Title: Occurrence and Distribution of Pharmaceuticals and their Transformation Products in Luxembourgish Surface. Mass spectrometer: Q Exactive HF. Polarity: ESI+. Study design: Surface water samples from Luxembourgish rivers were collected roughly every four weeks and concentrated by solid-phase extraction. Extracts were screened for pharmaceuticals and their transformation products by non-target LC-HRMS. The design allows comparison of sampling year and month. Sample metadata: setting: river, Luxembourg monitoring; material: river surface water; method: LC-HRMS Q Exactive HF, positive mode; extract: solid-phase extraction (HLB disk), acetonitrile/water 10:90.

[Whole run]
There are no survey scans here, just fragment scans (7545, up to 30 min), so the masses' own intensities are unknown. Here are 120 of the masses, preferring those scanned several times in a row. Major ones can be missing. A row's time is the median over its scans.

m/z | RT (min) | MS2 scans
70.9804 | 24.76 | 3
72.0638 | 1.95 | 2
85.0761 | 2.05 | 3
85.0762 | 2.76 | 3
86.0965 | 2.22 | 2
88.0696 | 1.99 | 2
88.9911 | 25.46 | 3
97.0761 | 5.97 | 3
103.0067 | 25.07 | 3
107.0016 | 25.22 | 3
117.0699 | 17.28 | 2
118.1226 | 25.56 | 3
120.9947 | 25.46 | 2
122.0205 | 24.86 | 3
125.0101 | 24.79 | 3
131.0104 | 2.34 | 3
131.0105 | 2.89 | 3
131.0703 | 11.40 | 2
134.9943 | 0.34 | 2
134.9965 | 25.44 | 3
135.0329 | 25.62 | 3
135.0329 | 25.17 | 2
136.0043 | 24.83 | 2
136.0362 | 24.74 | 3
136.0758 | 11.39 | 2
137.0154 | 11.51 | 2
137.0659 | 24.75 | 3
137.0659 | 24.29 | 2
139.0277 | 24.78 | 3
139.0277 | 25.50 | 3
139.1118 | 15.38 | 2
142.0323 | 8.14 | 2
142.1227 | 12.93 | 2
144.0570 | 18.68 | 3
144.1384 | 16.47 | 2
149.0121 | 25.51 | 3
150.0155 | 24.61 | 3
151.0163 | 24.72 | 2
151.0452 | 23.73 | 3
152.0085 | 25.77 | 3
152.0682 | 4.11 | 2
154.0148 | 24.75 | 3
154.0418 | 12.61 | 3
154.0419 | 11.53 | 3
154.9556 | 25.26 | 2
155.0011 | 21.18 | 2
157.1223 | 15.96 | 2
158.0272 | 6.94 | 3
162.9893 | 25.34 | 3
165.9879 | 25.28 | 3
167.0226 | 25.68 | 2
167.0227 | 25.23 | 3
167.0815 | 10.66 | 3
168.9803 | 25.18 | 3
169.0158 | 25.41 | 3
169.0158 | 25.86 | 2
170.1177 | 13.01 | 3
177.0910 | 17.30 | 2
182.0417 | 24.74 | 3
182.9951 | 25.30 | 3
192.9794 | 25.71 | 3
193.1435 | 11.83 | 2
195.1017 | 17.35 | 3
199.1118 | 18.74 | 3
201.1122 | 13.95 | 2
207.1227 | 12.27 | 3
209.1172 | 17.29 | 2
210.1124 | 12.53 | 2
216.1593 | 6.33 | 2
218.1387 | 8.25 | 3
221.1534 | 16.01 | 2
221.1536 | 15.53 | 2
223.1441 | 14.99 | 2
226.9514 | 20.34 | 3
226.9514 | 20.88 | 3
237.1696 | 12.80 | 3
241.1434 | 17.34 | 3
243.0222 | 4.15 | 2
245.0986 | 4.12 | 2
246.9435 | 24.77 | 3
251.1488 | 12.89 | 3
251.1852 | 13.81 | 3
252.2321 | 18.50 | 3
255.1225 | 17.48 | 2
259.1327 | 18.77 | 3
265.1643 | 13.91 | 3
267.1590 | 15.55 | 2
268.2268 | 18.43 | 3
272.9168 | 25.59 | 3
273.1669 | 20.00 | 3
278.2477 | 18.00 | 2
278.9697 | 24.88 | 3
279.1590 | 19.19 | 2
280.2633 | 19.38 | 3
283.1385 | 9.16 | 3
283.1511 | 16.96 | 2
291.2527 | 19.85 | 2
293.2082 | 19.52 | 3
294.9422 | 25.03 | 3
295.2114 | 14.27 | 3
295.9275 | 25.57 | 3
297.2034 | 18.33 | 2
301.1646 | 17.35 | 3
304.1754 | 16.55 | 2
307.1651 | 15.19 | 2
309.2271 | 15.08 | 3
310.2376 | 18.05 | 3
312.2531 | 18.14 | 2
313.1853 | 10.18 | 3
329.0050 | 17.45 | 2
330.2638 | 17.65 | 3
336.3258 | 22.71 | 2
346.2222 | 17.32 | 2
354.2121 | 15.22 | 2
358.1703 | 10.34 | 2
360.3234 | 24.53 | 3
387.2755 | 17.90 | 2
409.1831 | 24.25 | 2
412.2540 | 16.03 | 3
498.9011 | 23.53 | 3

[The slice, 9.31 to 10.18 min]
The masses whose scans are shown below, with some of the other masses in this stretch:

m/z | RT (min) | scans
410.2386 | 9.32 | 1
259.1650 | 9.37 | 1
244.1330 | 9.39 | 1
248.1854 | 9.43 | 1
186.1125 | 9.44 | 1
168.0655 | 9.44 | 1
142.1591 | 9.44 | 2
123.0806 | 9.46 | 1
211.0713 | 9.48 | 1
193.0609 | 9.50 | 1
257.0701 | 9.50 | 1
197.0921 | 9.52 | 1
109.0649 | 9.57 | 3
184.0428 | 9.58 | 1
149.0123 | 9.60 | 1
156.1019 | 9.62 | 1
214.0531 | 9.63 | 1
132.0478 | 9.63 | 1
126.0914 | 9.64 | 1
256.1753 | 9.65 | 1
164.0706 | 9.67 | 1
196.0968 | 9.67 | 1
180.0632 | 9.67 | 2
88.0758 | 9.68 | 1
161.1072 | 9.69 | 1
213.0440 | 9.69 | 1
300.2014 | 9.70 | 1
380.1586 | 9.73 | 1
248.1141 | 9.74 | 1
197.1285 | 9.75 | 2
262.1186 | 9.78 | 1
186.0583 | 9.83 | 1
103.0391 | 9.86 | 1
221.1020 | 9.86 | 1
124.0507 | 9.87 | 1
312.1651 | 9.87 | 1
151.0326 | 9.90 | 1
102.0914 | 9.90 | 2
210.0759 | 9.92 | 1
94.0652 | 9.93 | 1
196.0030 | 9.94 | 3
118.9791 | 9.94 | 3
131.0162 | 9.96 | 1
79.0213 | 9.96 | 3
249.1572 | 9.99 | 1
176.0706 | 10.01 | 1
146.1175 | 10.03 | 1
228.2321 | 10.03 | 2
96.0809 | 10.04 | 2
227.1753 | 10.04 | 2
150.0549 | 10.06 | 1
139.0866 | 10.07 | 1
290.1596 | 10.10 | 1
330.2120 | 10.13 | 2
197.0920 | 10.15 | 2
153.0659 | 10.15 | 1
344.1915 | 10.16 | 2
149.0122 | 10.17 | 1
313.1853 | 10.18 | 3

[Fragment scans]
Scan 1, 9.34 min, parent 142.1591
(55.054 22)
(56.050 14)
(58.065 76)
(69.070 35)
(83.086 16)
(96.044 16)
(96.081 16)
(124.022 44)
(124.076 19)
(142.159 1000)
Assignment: Composition C9H20N+; not identified further. Estimated probability 1.00.

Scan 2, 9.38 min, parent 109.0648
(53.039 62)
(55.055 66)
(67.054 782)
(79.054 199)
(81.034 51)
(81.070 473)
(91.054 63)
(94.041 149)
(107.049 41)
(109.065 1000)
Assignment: Composition C7H9O+; not identified further. Estimated probability 1.00.

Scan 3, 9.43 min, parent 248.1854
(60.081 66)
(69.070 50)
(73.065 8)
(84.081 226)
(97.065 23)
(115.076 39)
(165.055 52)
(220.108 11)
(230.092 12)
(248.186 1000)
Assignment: Composition C12H26NO4+; not identified further. Estimated probability 0.97.

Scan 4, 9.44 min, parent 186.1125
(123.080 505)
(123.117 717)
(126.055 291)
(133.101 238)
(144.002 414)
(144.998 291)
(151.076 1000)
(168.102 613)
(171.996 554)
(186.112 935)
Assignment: Composition C9H16NO3+; not identified further. Estimated probability 1.00.

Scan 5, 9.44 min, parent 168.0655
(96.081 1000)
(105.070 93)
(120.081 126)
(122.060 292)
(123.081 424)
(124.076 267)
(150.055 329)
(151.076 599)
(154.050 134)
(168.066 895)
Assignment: Precursor loses H2O to 150.055, CO2 to 124.076, CH2O2 to 122.060. Ion C8H10NO3+, likely [M+H]+ of C8H9NO3; structure open. Estimated probability 0.85.
Chance of each structure for C8H9NO3 [M+H]+:
  Pyridoxal, Cc1ncc(CO)c(C=O)c1O 15%
  something else 85%

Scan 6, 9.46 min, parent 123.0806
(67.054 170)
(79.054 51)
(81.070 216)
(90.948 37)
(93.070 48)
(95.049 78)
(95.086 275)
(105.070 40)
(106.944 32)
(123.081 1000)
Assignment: Ion C8H11O+, likely [M+H]+ of C8H10O; structure open. Estimated probability 0.96. Likely class: Phenols.
Chance of each structure for C8H10O [M+H]+:
  3,4-Xylenol, Cc1ccc(O)cc1C 6%
  2-Methylbenzyl alcohol, Cc1ccccc1CO 4%
  2,4-dimethylphenol, Cc1ccc(O)c(C)c1 4%
  4-Ethylphenol, CCc1ccc(O)cc1 4%
  2,6-Xylenol, Cc1cccc(C)c1O 4%
  something else 78%

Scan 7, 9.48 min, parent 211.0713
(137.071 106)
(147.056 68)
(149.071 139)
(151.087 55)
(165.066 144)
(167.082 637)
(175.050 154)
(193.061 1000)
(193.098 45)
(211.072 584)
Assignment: Ion C9H11N2O4+, likely [M+H]+ of C9H10N2O4; structure open. Estimated probability 0.84.

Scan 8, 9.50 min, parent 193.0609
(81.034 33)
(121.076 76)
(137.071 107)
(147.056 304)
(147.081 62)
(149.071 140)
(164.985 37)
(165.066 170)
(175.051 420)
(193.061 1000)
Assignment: Elutes with scan 7, and together they fit one molecule, C9H10N2O4, as [M+H]+ there and [M+H-H2O]+ here. That would make the ion C9H9N2O3+.

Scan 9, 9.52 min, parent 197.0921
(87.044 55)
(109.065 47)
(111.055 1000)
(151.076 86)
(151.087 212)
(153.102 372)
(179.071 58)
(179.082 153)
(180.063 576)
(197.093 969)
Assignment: Precursor loses H2O to 179.082, CO2 to 153.102, CH2O2 to 151.087. Low-mass fragments fit 111.055 C5H7N2O+, 87.044 C4H7O2+. No formula scored well. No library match.

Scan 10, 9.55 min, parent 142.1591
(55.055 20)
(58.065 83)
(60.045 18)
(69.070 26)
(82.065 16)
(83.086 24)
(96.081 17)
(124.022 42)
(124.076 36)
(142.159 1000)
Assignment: Precursor loses C3H9N to 83.086. Composition C9H20N+; not identified further.

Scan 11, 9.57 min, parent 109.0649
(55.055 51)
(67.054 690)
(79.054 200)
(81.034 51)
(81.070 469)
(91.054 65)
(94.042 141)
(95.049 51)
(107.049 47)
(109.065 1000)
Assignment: Composition C7H9O+; not identified further. Estimated probability 1.00.

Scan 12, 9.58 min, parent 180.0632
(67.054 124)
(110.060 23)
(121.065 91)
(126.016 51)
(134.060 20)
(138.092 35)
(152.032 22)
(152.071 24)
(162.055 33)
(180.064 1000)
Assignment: Composition C7H11NNaO3+; not identified further. This ion alone may not settle the call. Estimated probability 0.92.

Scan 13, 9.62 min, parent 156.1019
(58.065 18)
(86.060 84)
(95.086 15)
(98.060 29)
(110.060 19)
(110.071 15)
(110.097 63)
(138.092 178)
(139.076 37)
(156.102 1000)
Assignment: Composition C8H14NO2+; not identified further. Estimated probability 0.99.

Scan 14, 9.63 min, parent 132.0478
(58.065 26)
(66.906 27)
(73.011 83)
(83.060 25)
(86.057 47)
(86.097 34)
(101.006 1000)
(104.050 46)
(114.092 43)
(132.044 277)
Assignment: Composition C5H10NOS+; not identified further. Estimated probability 1.00.

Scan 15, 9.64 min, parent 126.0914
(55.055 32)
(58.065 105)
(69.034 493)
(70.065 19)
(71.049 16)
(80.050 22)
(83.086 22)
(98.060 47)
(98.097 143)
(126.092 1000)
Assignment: Composition C7H12NO+; not identified further. Estimated probability 1.00.

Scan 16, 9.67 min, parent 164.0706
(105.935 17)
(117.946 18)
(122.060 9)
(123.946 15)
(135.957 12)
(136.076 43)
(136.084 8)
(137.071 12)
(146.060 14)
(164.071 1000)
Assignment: Precursor loses H2O to 146.060, CO to 136.076, C2H2O to 122.060. Ion C9H10NO2+, likely [M+H]+ of C9H9NO2; structure open.

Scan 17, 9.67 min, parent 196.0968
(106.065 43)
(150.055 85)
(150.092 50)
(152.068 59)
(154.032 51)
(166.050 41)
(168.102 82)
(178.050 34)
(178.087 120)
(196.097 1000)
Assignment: Composition C10H14NO3+; not identified further. Estimated probability 1.00.
Chance of each structure for C10H13NO3 [M+H]+:
  8a-hydroxy-4,7-dimethyl-2,3-dihydro-1,4-benzoxazin-6-one, CC1=CC2(O)OCCN(C)C2=CC1=O 10%
  Luteoethanone B, COC1=CC(C(C)=O)=CN(C)C12CO2 5%
  something else 85%

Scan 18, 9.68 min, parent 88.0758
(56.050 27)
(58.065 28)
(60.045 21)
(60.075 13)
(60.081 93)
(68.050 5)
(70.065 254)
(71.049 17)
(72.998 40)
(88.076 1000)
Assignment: Ion C4H10NO+, likely [M+H]+ of C4H9NO; structure open. Estimated probability 1.00.
Chance of each structure for C4H9NO [M+H]+:
  2-(1-Aziridinyl)ethanol, OCCN1CC1 16%
  butanal oxime, CCCC=NO 3%
  N-propylformamide, CCCNC=O 3%
  something else 78%

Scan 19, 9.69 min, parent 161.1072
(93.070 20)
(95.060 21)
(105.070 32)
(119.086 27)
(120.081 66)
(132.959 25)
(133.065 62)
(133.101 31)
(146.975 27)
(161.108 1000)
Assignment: Ion formula probably C10H13N2+.

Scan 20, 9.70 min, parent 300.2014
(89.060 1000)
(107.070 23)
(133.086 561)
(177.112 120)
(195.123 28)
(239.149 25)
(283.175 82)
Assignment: Hexaethylene glycol, OCCOCCOCCOCCOCCOCCO or a close isomer (C12H26O7, [M+NH4]+). Estimated probability 0.94. Likely class: Organooxygen compounds.
Chance of each structure for C12H26O7 [M+NH4]+:
  Hexaethylene glycol, OCCOCCOCCOCCOCCOCCO 47%
  something else 53%

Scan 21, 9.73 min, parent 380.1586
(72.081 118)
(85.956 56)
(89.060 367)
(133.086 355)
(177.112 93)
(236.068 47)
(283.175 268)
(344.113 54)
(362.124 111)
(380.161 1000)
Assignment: Composition C12H30NO10S+; not identified further. Estimated probability 0.99. Likely class: Organic sulfuric acids and derivatives.

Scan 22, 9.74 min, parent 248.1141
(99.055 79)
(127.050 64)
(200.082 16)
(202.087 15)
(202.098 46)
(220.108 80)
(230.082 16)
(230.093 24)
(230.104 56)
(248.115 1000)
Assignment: Precursor loses H2O to 230.104. Ion C11H14N5O2+, likely [M+H]+ of C11H13N5O2; structure open. Estimated probability 0.79.

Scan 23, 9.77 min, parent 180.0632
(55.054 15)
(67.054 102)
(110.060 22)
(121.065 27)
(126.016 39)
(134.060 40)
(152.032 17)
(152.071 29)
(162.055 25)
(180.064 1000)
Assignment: Precursor loses C2H4 to 152.032. Ion formula probably C7H9F3NO+. Possibly formed in the source. Estimated probability 0.54.

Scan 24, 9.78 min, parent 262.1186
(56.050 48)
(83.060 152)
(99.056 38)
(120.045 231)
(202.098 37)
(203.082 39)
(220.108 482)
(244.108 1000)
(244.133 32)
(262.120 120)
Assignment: Ion C13H16N3O3+, likely [M+H]+ of C13H15N3O3; structure open. Estimated probability 0.98. Likely class: Azoles.
Chance of each structure for C13H15N3O3 [M+H]+:
  CC(=O)Nc1c(C)n(C)n(-c2cccc(O)c2)c1=O (in silico) 12%
  CC(=O)Nc1c(C)n(C)n(-c2ccccc2O)c1=O (in silico) 5%
  something else 83%

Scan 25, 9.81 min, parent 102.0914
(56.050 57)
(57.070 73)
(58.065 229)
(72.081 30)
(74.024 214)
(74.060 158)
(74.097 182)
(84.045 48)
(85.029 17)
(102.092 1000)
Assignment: Composition C5H12NO+; not identified further. Estimated probability 1.00.

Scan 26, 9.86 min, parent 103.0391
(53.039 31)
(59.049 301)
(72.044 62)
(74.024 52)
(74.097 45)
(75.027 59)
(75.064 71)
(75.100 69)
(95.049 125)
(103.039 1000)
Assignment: Precursor loses CO2 to 59.049. Ion C4H7O3+, likely [M+H]+ of C4H6O3; structure open.

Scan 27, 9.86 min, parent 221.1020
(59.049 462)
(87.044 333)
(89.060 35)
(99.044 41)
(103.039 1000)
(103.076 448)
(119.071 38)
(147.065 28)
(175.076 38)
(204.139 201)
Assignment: Precursor loses C6H10O5 to 59.049. Ion C9H17O6+, likely [M+H]+ of C9H16O6; structure open. Estimated probability 0.76.

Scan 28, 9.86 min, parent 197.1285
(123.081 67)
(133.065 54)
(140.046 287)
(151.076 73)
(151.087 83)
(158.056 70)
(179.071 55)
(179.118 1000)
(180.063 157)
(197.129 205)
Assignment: Composition C10H17N2O2+; not identified further. Estimated probability 0.96.

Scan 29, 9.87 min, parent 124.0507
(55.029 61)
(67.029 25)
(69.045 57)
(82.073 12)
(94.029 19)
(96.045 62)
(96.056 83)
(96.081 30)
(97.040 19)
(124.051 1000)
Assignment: Composition C5H6N3O+; not identified further. Estimated probability 1.00.

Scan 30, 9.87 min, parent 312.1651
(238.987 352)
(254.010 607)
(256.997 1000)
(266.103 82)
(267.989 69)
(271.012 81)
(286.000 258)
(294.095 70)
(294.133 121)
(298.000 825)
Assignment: Ion formula probably C12H26NO8+. The call may need more than this one scan. Much of the strong signal is not assigned to this ion.

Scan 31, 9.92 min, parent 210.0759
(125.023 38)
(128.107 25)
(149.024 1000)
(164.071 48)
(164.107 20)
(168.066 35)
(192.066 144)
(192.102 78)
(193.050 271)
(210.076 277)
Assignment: Composition C10H12NO4+; not identified further. Estimated probability 1.00.

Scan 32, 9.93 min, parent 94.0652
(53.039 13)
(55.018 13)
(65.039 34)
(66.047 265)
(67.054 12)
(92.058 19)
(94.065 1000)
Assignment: Composition C6H8N+; not identified further. Estimated probability 1.00. Likely class: Benzene and substituted derivatives.

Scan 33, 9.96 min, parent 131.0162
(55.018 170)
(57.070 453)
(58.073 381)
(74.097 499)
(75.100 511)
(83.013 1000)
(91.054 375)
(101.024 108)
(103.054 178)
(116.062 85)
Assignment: Precursor loses CH4S to 83.013. Ion C5H7O2S+, likely [M+H]+ of C5H6O2S; structure open.

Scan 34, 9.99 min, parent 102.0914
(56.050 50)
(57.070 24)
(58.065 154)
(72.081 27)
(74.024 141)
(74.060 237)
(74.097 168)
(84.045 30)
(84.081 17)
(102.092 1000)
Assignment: Composition C5H12NO+; not identified further. Estimated probability 1.00.

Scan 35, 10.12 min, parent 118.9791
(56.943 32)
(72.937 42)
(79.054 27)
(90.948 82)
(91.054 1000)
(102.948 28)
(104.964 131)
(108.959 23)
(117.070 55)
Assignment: No formula scored well. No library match.

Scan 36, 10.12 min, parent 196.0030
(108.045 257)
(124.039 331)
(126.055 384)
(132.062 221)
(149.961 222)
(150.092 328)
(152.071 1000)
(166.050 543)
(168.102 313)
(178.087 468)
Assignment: Probably not a sample metabolite as such: iron adduct ion, FeC4H12O5+. This scan alone may not settle the call. Estimated probability 0.95.

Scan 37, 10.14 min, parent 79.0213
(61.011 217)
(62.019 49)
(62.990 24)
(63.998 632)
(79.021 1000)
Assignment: Precursor loses H2O to 61.011. Best structure, with high confidence: Dimethyl sulfoxide, C[S+](C)[O-] (C2H6OS, [M+H]+). Estimated probability 0.90.
Chance of each structure for C2H6OS [M+H]+:
  Dimethyl sulfoxide, C[S+](C)[O-] 90%
  something else 10%

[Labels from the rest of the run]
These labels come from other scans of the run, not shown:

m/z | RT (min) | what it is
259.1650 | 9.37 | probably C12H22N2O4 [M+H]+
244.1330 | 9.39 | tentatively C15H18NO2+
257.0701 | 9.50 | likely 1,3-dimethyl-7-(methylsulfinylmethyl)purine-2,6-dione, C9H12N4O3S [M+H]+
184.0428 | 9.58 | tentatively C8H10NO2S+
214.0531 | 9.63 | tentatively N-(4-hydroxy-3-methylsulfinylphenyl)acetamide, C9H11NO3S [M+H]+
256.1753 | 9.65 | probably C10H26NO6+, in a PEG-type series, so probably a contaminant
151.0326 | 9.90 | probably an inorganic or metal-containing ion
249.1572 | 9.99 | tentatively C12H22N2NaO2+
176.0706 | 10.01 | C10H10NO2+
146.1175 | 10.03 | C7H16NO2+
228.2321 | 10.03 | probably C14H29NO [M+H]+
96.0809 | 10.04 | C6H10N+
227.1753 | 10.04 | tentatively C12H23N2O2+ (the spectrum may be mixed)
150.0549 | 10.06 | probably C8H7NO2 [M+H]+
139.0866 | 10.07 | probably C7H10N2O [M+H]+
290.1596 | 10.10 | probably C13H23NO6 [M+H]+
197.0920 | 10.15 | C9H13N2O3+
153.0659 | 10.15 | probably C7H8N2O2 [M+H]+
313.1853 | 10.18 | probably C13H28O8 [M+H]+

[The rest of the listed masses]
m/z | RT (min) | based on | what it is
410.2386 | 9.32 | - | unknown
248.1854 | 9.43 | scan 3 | C12H26NO4+
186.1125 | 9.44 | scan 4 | C9H16NO3+
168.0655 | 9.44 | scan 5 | probably C8H9NO3 [M+H]+
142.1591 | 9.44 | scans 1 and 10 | C9H20N+
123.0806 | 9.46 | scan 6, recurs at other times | probably C8H10O [M+H]+ (perhaps background, or a peak's tail)
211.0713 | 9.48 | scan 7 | probably C9H10N2O4 [M+H]+
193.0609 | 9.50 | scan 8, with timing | probably [M+H-H2O]+ of the molecule that gives 211.0713 (C9H10N2O4)
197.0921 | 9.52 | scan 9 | unknown
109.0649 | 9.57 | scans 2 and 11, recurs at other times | C7H9O+ (perhaps background, or a peak's tail)
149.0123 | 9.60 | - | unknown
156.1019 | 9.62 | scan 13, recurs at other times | C8H14NO2+ (perhaps background, or a peak's tail)
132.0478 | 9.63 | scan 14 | C5H10NOS+
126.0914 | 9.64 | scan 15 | C7H12NO+
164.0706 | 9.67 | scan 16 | probably C9H9NO2 [M+H]+
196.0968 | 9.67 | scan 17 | C10H14NO3+
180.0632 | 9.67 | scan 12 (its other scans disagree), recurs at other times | probably C7H11NNaO3+ (perhaps background, or a peak's tail)
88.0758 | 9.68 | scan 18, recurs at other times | probably C4H9NO [M+H]+ (perhaps background, or a peak's tail)
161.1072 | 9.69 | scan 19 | tentatively C10H13N2+
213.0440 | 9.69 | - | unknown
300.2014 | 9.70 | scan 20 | Hexaethylene glycol or an isomer, C12H26O7 [M+NH4]+, usually a lab contaminant
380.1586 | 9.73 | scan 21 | C12H30NO10S+
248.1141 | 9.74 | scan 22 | probably C11H13N5O2 [M+H]+
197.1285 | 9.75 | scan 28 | C10H17N2O2+
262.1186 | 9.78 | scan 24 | probably C13H15N3O3 [M+H]+
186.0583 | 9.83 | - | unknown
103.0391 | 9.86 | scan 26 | probably C4H6O3 [M+H]+
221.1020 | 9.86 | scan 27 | probably C9H16O6 [M+H]+
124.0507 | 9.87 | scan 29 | C5H6N3O+
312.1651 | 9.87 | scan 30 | tentatively C12H26NO8+ (the spectrum may be mixed)
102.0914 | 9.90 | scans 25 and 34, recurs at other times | C5H12NO+ (perhaps background, or a peak's tail)
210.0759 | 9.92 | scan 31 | C10H12NO4+
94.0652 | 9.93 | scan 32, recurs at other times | C6H8N+ (perhaps background, or a peak's tail)
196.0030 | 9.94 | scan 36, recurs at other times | probably an iron adduct ion (perhaps background, or a peak's tail)
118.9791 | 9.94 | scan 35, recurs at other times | unknown (perhaps background, or a peak's tail)
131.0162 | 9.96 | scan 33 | probably C5H6O2S [M+H]+
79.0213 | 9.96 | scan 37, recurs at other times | Dimethyl sulfoxide, C2H6OS [M+H]+, usually a lab contaminant (perhaps background, or a peak's tail)
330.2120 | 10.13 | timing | probably [M+NH4]+ of the molecule that gives 313.1853 (C13H28O8)
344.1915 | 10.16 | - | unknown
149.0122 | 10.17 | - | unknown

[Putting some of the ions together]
- At 9.48 min, 2 masses probably come from one molecule, C9H10N2O4: 211.0713 [M+H]+ and 193.0609 [M+H-H2O]+.
- At 10.18 min, 2 masses probably come from one molecule, C13H28O8: 313.1853 [M+H]+ and 330.2120 [M+NH4]+.